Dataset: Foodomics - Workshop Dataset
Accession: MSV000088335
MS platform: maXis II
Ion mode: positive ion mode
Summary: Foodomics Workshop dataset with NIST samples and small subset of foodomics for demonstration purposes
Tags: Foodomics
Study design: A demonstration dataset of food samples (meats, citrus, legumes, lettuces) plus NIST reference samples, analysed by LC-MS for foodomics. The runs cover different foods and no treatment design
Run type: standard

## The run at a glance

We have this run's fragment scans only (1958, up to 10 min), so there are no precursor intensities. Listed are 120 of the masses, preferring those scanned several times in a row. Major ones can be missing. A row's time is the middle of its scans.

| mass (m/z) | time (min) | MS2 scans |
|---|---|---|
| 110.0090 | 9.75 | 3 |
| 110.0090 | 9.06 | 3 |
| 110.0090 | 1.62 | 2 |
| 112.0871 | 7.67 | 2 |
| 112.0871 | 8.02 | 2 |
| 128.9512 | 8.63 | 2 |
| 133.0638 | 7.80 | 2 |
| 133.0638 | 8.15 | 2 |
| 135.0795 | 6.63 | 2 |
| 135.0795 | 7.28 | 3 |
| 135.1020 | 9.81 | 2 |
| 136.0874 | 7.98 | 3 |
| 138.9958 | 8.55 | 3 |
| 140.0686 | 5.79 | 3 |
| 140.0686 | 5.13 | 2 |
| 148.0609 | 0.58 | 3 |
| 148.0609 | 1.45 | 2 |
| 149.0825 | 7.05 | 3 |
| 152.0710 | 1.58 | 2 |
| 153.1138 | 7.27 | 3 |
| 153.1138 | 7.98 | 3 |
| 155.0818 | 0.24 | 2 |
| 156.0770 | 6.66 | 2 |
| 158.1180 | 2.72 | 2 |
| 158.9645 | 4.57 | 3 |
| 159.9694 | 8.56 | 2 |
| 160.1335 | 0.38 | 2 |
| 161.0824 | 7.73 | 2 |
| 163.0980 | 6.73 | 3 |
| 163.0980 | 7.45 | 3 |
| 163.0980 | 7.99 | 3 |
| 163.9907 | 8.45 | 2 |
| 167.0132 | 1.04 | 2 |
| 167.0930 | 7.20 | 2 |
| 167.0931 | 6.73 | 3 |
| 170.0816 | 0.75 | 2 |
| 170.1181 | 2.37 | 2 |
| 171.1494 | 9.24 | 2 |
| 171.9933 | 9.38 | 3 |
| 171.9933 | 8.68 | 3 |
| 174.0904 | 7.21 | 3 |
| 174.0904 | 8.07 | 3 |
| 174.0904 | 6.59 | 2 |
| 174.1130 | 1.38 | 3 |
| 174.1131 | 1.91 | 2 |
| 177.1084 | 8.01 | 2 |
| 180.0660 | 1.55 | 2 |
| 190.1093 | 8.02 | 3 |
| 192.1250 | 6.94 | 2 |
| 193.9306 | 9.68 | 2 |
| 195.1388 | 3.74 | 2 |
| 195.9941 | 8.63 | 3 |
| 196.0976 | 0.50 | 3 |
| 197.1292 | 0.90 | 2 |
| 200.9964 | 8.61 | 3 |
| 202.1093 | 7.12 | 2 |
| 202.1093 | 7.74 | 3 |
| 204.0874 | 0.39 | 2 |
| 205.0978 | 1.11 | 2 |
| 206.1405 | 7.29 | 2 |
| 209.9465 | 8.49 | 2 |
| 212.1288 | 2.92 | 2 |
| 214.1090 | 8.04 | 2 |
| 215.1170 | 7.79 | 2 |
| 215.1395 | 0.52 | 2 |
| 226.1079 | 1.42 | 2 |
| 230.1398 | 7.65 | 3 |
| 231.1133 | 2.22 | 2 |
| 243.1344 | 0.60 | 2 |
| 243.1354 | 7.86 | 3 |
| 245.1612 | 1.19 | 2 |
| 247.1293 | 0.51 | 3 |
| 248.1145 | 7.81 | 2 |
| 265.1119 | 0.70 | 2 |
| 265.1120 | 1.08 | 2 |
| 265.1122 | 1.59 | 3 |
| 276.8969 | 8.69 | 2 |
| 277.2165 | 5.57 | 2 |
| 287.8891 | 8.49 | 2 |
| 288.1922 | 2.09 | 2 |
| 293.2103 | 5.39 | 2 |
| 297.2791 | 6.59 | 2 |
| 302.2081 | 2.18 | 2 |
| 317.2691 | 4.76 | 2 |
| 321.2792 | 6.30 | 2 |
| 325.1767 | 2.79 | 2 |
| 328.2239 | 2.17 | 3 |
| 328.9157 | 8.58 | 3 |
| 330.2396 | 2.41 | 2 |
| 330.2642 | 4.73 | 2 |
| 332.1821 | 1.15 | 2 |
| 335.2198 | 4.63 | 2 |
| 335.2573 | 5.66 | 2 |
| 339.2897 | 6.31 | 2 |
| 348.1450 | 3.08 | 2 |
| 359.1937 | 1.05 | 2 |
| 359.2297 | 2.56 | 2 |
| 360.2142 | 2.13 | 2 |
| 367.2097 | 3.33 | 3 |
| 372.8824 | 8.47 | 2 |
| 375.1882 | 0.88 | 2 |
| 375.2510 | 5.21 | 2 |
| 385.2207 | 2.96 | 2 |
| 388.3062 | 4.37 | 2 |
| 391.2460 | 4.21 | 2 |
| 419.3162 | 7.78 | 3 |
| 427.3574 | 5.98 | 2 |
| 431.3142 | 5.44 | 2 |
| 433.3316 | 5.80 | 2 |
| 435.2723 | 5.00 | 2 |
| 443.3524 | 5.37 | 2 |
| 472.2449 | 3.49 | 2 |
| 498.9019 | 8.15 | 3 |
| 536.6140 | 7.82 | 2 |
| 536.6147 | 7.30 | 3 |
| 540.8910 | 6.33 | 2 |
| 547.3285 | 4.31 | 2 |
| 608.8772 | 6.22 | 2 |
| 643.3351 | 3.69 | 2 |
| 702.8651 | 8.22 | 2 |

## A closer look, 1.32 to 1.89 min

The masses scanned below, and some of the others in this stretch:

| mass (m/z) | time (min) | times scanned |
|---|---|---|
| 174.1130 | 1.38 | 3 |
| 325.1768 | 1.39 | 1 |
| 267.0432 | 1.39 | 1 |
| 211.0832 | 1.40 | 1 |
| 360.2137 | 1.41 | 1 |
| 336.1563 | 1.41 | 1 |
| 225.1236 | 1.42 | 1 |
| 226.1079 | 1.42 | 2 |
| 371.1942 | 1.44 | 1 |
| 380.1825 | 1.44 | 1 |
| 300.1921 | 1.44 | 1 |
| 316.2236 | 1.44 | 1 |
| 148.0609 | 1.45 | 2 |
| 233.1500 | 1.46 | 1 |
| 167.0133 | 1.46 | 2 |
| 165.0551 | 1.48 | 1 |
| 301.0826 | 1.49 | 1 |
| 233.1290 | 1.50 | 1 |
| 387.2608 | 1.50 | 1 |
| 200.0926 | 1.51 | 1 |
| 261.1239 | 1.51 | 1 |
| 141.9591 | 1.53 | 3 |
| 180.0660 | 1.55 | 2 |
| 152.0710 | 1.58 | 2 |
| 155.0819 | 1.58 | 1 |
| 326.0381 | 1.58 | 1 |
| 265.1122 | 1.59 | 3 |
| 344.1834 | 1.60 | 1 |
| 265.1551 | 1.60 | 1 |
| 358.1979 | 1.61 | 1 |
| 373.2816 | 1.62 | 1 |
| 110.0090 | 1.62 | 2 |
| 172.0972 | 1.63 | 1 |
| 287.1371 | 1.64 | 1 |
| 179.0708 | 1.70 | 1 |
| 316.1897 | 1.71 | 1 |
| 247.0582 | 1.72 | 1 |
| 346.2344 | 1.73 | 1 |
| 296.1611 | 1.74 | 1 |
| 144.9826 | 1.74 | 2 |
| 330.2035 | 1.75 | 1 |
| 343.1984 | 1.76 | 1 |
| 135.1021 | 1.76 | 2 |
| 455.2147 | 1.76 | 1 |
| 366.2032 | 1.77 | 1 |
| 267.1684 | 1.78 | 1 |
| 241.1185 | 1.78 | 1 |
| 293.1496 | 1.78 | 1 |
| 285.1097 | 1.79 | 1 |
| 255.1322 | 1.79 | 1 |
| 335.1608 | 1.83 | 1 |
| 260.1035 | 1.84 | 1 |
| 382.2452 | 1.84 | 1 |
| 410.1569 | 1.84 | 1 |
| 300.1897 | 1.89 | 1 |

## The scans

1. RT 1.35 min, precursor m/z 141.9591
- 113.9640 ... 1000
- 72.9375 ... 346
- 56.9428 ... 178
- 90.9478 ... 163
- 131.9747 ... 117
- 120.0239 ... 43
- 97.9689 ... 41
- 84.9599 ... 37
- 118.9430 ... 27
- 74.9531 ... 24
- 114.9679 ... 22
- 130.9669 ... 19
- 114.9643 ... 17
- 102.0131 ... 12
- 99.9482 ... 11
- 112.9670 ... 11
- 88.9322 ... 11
Likely inorganic or metal-containing ion. (p = 0.80)

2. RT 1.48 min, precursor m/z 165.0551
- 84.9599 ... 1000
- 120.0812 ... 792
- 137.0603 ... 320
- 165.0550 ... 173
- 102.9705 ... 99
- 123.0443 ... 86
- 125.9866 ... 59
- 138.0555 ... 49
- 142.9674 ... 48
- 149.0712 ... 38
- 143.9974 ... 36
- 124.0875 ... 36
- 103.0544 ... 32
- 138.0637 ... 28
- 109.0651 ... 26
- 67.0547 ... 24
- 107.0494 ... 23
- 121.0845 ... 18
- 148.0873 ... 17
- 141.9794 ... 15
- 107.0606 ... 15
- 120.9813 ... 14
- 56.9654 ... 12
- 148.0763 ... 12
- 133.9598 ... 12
Losses from the precursor: CO to 137.0603. Fragments with one fitting formula: 137.0603 C8H9O2+, 123.0443 C7H7O2+.

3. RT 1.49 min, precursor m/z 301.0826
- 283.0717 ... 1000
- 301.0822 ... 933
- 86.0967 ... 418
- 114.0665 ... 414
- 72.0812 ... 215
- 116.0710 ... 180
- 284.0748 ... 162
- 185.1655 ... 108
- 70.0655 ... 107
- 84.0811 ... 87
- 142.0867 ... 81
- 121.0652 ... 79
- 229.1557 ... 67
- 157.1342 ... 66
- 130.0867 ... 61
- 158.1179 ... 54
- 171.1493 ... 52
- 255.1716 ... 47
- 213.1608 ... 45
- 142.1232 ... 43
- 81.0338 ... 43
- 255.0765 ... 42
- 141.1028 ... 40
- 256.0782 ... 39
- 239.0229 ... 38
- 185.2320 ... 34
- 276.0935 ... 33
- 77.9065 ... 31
Tentatively CN(C)c1ccc2nc3c(C(=O)O)cc(=O)c(O)c-3oc2c1 (C15H12N2O5, [M+H]+).

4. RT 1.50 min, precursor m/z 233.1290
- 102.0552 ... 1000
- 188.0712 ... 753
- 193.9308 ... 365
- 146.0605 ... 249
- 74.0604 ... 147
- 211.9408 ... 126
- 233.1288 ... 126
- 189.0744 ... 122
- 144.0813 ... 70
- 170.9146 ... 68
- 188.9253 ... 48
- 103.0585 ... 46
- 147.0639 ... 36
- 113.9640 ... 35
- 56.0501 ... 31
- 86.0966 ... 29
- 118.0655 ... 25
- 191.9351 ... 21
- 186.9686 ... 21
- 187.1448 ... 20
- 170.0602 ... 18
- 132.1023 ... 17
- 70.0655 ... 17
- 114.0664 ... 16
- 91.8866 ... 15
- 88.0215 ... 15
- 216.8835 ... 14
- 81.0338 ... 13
[M+H]+ of C13H16N2O2, probably 2-(dimethylamino)-3-(1H-indol-3-yl)propanoic acid, CN(C)C(Cc1c[nH]c2ccccc12)C(=O)O. (p = 0.71).
Annotated peaks:
- 233.1288 = C13H17N2O2+ (precursor)
- 188.0712 = C11H10NO2+ (loss of C2H7N)
- 146.0605 = C9H8NO+ (loss of C4H9NO)
- 144.0813 = C10H10N+ (loss of C3H7NO2)
- 102.0552 = C4H8NO2+ (piece *C(C(=O)O)N(C)C)
- 74.0604 = C3H8NO+
Structure candidates for C13H16N2O2 [M+H]+, most likely first:
- 2-(dimethylamino)-3-(1H-indol-3-yl)propanoic acid, CN(C)C(Cc1c[nH]c2ccccc12)C(=O)O, p=0.71
- something else, p=0.29

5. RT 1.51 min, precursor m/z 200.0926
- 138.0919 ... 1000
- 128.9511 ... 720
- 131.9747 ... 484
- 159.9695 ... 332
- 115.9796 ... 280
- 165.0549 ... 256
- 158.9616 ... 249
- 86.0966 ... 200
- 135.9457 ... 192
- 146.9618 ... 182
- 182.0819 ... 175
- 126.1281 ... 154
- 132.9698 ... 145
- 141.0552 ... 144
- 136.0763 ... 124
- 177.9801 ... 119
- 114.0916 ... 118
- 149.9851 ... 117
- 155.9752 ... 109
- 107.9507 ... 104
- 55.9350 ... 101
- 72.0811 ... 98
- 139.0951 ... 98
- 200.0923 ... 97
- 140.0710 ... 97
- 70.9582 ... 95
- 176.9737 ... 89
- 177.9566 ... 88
Ion formula probably C9H14NO4+. The call may need more than this one scan. Much of the strong signal is not assigned to this ion.

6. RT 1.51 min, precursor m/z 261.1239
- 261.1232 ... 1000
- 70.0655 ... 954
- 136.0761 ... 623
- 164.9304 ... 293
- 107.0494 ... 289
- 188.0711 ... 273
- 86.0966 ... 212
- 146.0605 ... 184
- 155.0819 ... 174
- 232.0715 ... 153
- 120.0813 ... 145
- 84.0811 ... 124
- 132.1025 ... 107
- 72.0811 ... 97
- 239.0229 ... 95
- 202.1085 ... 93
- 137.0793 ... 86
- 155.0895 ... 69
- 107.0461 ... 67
Likely cyclo(tyrosyl-prolyl), O=C1NC(Cc2ccc(O)cc2)C(=O)N2CCCC12 or a close isomer (C14H16N2O3, [M+H]+). (p = 0.89).
Annotated peaks:
- 261.1232 = C14H17N2O3+ (precursor)
- 188.0711 = C11H10NO2+ (loss of C3H7NO)
- 155.0819 = C7H11N2O2+
- 146.0605 = C9H8NO+
- 136.0761 = C8H10NO+
- 120.0813 = C8H10N+
- 107.0494 = C7H7O+
- 107.0461 = C2H7N2O3+
- 86.0966 = C5H12N+
- 84.0811 = C5H10N+
- 72.0811 = C4H10N+
- 70.0655 = C4H8N+

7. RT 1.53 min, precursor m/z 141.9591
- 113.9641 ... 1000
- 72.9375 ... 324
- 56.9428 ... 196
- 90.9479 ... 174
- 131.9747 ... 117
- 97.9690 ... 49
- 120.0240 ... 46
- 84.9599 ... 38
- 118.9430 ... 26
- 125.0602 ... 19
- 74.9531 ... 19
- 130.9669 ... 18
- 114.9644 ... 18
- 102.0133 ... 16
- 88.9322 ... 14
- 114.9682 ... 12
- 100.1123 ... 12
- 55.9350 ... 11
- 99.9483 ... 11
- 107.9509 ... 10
Likely inorganic or metal-containing ion. (p = 0.80)

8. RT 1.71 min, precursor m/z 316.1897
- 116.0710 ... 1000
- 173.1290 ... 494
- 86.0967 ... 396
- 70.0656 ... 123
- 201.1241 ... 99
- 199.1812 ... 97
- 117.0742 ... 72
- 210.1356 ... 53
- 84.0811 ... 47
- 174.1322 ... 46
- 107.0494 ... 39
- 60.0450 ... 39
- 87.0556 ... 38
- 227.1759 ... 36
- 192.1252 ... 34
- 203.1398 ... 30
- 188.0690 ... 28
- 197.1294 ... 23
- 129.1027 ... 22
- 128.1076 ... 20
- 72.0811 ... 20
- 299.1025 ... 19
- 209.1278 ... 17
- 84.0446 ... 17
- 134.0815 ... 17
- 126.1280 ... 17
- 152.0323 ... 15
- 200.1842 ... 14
Fragments with one fitting formula: 116.0710 C5H10NO2+, 86.0967 C5H12N+, 70.0656 C4H8N+.

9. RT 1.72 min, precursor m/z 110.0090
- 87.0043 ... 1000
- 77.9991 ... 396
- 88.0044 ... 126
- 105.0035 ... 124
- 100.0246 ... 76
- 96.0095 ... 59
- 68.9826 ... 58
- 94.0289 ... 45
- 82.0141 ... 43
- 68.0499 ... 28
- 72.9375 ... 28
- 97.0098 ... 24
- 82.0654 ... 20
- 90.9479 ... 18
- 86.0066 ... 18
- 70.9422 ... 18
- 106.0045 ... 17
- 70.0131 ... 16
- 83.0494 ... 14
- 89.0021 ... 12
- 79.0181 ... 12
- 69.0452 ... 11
Probably not a sample metabolite as such: magnesium adduct ion, MgC3H4NO2+. (p = 0.94)

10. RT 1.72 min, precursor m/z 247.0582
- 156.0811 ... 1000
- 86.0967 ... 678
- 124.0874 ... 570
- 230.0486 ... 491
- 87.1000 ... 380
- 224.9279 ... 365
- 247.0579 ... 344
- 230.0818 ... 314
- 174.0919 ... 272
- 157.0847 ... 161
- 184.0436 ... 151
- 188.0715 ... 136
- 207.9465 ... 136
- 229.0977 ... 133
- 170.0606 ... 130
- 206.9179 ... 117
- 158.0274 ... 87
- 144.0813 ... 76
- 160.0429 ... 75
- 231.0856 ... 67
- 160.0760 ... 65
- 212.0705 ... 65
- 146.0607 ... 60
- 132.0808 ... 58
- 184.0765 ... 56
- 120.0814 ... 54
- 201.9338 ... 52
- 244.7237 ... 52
Fragments with one fitting formula: 124.0874 C6H10N3+, 86.0967 C5H12N+.

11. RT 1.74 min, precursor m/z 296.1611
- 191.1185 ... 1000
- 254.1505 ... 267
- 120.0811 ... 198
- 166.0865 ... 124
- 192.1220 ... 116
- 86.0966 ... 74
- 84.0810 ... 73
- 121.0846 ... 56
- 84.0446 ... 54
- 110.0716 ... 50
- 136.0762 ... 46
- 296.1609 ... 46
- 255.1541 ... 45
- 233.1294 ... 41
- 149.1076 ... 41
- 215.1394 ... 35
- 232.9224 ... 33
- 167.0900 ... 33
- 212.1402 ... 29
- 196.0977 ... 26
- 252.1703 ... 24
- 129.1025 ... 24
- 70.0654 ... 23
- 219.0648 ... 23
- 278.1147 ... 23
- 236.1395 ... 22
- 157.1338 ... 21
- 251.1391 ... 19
Ion formula probably C14H22N3O4+. (p = 0.66).
Annotated peaks:
- 296.1609 = C14H22N3O4+ (precursor)
- 254.1505 = C12H20N3O3+ (loss of C2H2O)
- 233.1294 = C13H17N2O2+ (loss of CH5NO2)
- 191.1185 = C11H15N2O+
- 166.0865 = C9H12NO2+
- 149.1076 = C9H13N2+
- 136.0762 = C8H10NO+
- 120.0811 = C8H10N+
- 110.0716 = C5H8N3+
- 86.0966 = C5H12N+
- 84.0810 = C5H10N+
- 84.0446 = C4H6NO+
Structure candidates for C14H18N2O4 [M+NH4]+, most likely first:
- 2-(2-acetamidopropanoylamino)-3-phenylpropanoic acid, CC(=O)NC(C)C(=O)NC(Cc1ccccc1)C(=O)O, p=0.15
- something else, p=0.85

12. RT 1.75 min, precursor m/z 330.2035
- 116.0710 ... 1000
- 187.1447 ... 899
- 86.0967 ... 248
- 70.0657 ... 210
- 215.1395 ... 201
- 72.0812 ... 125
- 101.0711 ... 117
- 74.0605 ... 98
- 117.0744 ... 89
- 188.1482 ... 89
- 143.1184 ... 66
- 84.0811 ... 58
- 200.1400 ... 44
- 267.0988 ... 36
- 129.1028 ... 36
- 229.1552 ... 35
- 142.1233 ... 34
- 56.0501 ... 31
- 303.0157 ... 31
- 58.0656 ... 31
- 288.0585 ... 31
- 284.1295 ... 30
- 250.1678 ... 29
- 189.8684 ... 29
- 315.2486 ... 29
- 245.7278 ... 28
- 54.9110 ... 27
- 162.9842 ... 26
Likely formula C15H27N3O5 ([M+H]+, ion C15H28N3O5+). (p = 0.99).
Annotated peaks:
- 215.1395 = C10H19N2O3+
- 200.1400 = C9H18N3O2+
- 187.1447 = C9H19N2O2+
- 143.1184 = C7H15N2O+
- 116.0710 = C5H10NO2+
- 101.0711 = C4H9N2O+
- 86.0967 = C5H12N+
- 84.0811 = C5H10N+
- 74.0605 = C3H8NO+
- 72.0812 = C4H10N+
- 70.0657 = C4H8N+
Structure candidates for C15H27N3O5 [M+H]+, most likely first:
- Thr-Ile-Pro, CCC(C)C(NC(=O)C(N)C(C)O)C(=O)N1CCCC1C(=O)O, p=0.17
- Thr-Leu-Pro, CC(C)CC(NC(=O)C(N)C(C)O)C(=O)N1CCCC1C(=O)O, p=0.09
- something else, p=0.74

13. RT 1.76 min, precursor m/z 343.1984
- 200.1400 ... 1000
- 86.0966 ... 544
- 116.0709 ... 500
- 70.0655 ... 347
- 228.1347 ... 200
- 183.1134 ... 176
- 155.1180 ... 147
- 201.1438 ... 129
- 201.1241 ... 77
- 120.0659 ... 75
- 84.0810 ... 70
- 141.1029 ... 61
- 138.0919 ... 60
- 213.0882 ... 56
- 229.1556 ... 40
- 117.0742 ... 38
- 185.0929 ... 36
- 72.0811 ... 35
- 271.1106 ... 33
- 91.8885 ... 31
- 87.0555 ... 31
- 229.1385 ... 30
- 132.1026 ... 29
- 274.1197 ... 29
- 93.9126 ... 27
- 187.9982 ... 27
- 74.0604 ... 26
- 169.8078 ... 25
Likely formula C15H26N4O5 ([M+H]+, ion C15H27N4O5+). (p = 0.98). Likely class: Carboxylic acids and derivatives.
Annotated peaks:
- 229.1556 = C11H21N2O3+
- 228.1347 = C10H18N3O3+
- 213.0882 = C9H13N2O4+
- 201.1241 = C9H17N2O3+
- 200.1400 = C9H18N3O2+
- 183.1134 = C9H15N2O2+
- 155.1180 = C8H15N2O+
- 141.1029 = C7H13N2O+
- 138.0919 = C8H12NO+
- 120.0659 = C4H10NO3+
- 116.0709 = C5H10NO2+
- 86.0966 = C5H12N+
- 84.0810 = C5H10N+
- 70.0655 = C4H8N+
Structure candidates for C15H26N4O5 [M+H]+, most likely first:
- Asn-Ile-Pro, CCC(C)C(NC(=O)C(N)CC(N)=O)C(=O)N1CCCC1C(=O)O, p=0.27
- Asn-Leu-Pro, CC(C)CC(NC(=O)C(N)CC(N)=O)C(=O)N1CCCC1C(=O)O, p=0.09
- something else, p=0.64

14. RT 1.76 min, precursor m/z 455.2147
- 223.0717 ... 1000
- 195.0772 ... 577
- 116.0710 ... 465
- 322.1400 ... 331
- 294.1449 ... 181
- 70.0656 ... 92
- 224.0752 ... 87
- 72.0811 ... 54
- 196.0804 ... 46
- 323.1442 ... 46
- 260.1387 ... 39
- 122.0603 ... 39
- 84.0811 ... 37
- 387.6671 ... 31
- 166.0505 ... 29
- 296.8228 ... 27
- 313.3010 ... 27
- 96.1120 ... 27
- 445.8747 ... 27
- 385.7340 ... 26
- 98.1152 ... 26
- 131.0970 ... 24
Fragments with one fitting formula: 116.0710 C5H10NO2+, 72.0811 C4H10N+, 70.0656 C4H8N+. Tentative formulas, best first: C20H31N4O8+ 0.15.

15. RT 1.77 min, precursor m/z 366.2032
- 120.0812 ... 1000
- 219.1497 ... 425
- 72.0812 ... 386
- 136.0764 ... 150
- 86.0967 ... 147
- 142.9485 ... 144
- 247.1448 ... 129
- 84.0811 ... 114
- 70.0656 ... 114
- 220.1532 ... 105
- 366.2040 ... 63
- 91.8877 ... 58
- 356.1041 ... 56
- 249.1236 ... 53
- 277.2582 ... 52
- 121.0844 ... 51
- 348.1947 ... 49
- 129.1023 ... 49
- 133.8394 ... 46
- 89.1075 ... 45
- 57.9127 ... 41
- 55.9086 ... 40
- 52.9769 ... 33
Likely formula C18H27N3O5 ([M+H]+, ion C18H28N3O5+). (p = 0.97).
Annotated peaks:
- 366.2040 = C18H28N3O5+ (precursor)
- 249.1236 = C13H17N2O3+
- 247.1448 = C14H19N2O2+
- 219.1497 = C13H19N2O+
- 136.0764 = C8H10NO+
- 129.1023 = C6H13N2O+
- 120.0812 = C8H10N+
- 89.1075 = C4H13N2+
- 86.0967 = C5H12N+
- 84.0811 = C5H10N+
- 72.0812 = C4H10N+
- 70.0656 = C4H8N+

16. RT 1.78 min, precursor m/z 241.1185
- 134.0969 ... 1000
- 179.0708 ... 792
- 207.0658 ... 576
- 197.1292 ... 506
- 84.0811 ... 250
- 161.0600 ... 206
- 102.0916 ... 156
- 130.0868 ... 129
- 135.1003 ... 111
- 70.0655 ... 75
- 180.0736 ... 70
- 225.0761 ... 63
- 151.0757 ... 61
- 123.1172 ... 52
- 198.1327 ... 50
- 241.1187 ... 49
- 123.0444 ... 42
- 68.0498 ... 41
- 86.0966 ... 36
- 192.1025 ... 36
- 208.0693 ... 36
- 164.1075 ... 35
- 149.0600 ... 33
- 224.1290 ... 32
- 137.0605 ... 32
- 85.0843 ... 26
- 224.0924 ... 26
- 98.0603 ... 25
Ion formula probably C11H17N2O4+. (p = 0.89).
Annotated peaks:
- 241.1187 = C11H17N2O4+ (precursor)
- 197.1292 = C10H17N2O2+ (loss of CO2)
- 179.0708 = C10H11O3+ (loss of CH6N2O)
- 161.0600 = C10H9O2+
- 151.0757 = C9H11O2+ (loss of C2H6N2O2)
- 134.0969 = C9H12N+
- 130.0868 = C6H12NO2+
- 123.1172 = C9H15+
- 123.0444 = C7H7O2+
- 102.0916 = C5H12NO+
- 84.0811 = C5H10N+
- 70.0655 = C4H8N+
- 68.0498 = C4H6N+

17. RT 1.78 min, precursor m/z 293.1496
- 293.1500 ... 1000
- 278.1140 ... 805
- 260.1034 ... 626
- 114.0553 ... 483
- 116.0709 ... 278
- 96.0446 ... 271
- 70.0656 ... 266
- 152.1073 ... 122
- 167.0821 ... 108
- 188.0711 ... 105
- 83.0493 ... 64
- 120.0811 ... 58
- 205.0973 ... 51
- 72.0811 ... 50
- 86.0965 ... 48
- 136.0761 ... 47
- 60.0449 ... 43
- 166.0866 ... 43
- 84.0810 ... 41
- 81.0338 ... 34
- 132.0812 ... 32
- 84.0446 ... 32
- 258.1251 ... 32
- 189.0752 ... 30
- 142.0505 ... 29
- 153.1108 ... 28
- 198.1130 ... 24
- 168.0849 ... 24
Fragments with one fitting formula: 167.0821 C8H11N2O2+, 152.1073 C9H14NO+, 136.0761 C8H10NO+, 120.0811 C8H10N+, 116.0709 C5H10NO2+, 114.0553 C5H8NO2+, 96.0446 C5H6NO+, 86.0965 C5H12N+, 84.0810 C5H10N+, 83.0493 C5H7O+, 72.0811 C4H10N+, 70.0656 C4H8N+, 60.0449 C2H6NO+.

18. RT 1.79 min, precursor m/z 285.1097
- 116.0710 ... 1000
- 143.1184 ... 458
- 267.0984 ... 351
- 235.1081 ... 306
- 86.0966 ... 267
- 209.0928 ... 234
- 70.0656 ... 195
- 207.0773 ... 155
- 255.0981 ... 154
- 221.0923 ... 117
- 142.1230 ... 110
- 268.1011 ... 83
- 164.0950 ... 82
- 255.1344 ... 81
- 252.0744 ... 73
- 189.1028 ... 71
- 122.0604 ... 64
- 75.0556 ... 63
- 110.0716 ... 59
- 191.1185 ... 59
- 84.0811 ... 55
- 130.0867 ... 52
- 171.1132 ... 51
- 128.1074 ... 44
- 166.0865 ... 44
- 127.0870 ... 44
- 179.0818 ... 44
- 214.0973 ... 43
Ion formula probably C12H17N2O6+. (p = 0.70).
Annotated peaks:
- 267.0984 = C12H15N2O5+ (loss of H2O)
- 255.0981 = C11H15N2O5+ (loss of CH2O)
- 221.0923 = C11H13N2O3+ (loss of CH2O2 + H2O)
- 209.0928 = C10H13N2O3+ (loss of C2H4O3)
- 207.0773 = C10H11N2O3+ (loss of C2H6O3)
- 189.1028 = C11H13N2O+ (loss of CH4O5)
- 179.0818 = C9H11N2O2+
- 171.1132 = C8H15N2O2+
- 166.0865 = C9H12NO2+
- 130.0867 = C6H12NO2+
- 128.1074 = C7H14NO+
- 127.0870 = C6H11N2O+
- 122.0604 = C7H8NO+
- 116.0710 = C5H10NO2+
- 86.0966 = C5H12N+
- 84.0811 = C5H10N+
- 75.0556 = C2H7N2O+
- 70.0656 = C4H8N+

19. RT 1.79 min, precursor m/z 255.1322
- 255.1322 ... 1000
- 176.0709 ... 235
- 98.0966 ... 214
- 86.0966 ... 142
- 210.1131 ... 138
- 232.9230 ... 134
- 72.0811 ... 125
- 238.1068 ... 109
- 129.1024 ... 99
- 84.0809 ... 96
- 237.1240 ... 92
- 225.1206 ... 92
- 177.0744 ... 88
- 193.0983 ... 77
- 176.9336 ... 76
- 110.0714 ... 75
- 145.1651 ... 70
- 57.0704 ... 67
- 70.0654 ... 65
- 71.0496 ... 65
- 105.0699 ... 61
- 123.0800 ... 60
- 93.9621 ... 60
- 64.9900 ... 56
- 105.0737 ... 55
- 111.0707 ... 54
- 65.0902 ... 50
Ion formula probably C10H20N2NaO4+. Another ion of the same compound would help confirm this.

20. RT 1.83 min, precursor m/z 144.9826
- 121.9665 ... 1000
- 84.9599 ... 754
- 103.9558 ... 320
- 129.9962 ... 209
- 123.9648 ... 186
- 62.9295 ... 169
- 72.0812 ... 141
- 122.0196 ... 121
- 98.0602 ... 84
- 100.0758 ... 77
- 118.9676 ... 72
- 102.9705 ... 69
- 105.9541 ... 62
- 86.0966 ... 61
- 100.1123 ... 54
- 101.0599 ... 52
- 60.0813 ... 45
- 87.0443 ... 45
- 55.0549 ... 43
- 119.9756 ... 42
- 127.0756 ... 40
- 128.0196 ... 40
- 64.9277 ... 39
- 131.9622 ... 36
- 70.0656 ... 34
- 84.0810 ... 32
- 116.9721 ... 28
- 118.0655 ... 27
Likely inorganic or metal-containing ion. (p = 0.80)

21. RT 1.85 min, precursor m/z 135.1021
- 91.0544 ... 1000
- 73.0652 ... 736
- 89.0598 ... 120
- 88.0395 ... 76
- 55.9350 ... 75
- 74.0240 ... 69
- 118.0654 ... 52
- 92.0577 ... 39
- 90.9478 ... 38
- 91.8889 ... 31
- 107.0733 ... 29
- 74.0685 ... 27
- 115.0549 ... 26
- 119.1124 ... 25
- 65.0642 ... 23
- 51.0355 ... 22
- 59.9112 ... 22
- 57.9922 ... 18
Ion formula C6H15O3+; adduct and structure open. A better scan would help confirm this. Much of the strong signal is not assigned to this ion.

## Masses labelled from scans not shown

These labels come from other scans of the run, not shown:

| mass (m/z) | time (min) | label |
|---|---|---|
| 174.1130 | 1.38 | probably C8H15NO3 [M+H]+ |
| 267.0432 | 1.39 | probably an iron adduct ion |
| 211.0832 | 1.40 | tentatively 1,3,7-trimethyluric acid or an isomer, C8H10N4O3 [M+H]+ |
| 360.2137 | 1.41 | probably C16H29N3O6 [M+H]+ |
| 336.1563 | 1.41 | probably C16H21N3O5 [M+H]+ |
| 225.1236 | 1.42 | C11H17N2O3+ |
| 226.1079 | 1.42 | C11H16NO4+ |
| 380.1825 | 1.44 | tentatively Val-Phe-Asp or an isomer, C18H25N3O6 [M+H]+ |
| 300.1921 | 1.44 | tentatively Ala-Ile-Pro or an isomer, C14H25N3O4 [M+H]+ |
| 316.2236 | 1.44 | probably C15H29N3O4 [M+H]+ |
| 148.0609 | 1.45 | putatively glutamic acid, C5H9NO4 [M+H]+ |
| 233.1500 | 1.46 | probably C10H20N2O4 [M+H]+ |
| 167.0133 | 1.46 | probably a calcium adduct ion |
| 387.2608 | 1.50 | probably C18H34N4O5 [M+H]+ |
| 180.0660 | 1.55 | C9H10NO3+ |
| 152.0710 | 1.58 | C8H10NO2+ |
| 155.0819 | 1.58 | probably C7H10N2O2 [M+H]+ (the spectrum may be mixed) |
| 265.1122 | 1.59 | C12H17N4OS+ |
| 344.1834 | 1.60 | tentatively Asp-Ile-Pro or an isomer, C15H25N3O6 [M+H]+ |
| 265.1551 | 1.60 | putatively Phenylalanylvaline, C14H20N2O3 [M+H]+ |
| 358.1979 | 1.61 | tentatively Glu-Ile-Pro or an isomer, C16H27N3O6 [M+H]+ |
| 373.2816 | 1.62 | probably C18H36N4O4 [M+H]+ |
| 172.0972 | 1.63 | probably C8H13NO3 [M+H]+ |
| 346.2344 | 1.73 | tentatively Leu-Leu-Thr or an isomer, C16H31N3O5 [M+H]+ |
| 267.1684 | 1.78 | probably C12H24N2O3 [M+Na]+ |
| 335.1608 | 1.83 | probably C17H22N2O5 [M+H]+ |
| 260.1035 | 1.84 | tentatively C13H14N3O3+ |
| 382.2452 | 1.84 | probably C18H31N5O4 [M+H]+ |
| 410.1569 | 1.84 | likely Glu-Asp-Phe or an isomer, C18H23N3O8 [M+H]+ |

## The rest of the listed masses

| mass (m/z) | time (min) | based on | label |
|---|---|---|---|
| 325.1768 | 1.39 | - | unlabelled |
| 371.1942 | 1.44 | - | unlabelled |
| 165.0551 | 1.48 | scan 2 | unlabelled |
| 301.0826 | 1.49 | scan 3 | tentatively CN(C)c1ccc2nc3c(C(=O)O)cc(=O)c(O)c-3oc2c1, C15H12N2O5 [M+H]+ |
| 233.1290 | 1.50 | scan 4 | likely 2-(dimethylamino)-3-(1H-indol-3-yl)propanoic acid, C13H16N2O2 [M+H]+ |
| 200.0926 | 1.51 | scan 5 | tentatively C9H14NO4+ (the spectrum may be mixed) |
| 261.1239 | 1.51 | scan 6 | likely cyclo(tyrosyl-prolyl) or an isomer, C14H16N2O3 [M+H]+ |
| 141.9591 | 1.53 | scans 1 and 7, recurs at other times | probably an inorganic or metal-containing ion (perhaps background, or a peak's tail) |
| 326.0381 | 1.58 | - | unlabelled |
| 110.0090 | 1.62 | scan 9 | probably a magnesium adduct ion |
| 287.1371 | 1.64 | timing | probably [M+Na]+ of the molecule that gives 265.1551 (putatively Phenylalanylvaline) |
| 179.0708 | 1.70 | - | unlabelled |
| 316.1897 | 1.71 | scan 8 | unlabelled |
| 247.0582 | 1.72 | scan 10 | unlabelled |
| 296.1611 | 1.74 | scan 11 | tentatively C14H22N3O4+ |
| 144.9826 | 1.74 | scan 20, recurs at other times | probably an inorganic or metal-containing ion (perhaps background, or a peak's tail) |
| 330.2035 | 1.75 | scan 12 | probably C15H27N3O5 [M+H]+ |
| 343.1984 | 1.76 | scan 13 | probably C15H26N4O5 [M+H]+ |
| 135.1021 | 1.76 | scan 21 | probably C6H15O3+ (the spectrum may be mixed) |
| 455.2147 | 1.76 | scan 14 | unlabelled |
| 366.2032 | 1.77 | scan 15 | probably C18H27N3O5 [M+H]+ |
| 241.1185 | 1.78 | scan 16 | tentatively C11H17N2O4+ |
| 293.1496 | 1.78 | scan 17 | unlabelled |
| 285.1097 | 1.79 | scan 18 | tentatively C12H17N2O6+ |
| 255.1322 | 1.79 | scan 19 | tentatively C10H20N2NaO4+ |
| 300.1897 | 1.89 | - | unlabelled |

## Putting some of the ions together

- At 1.60 min, 2 masses probably come from one molecule, putatively Phenylalanylvaline (C14H20N2O3): 265.1551 [M+H]+ and 287.1371 [M+Na]+.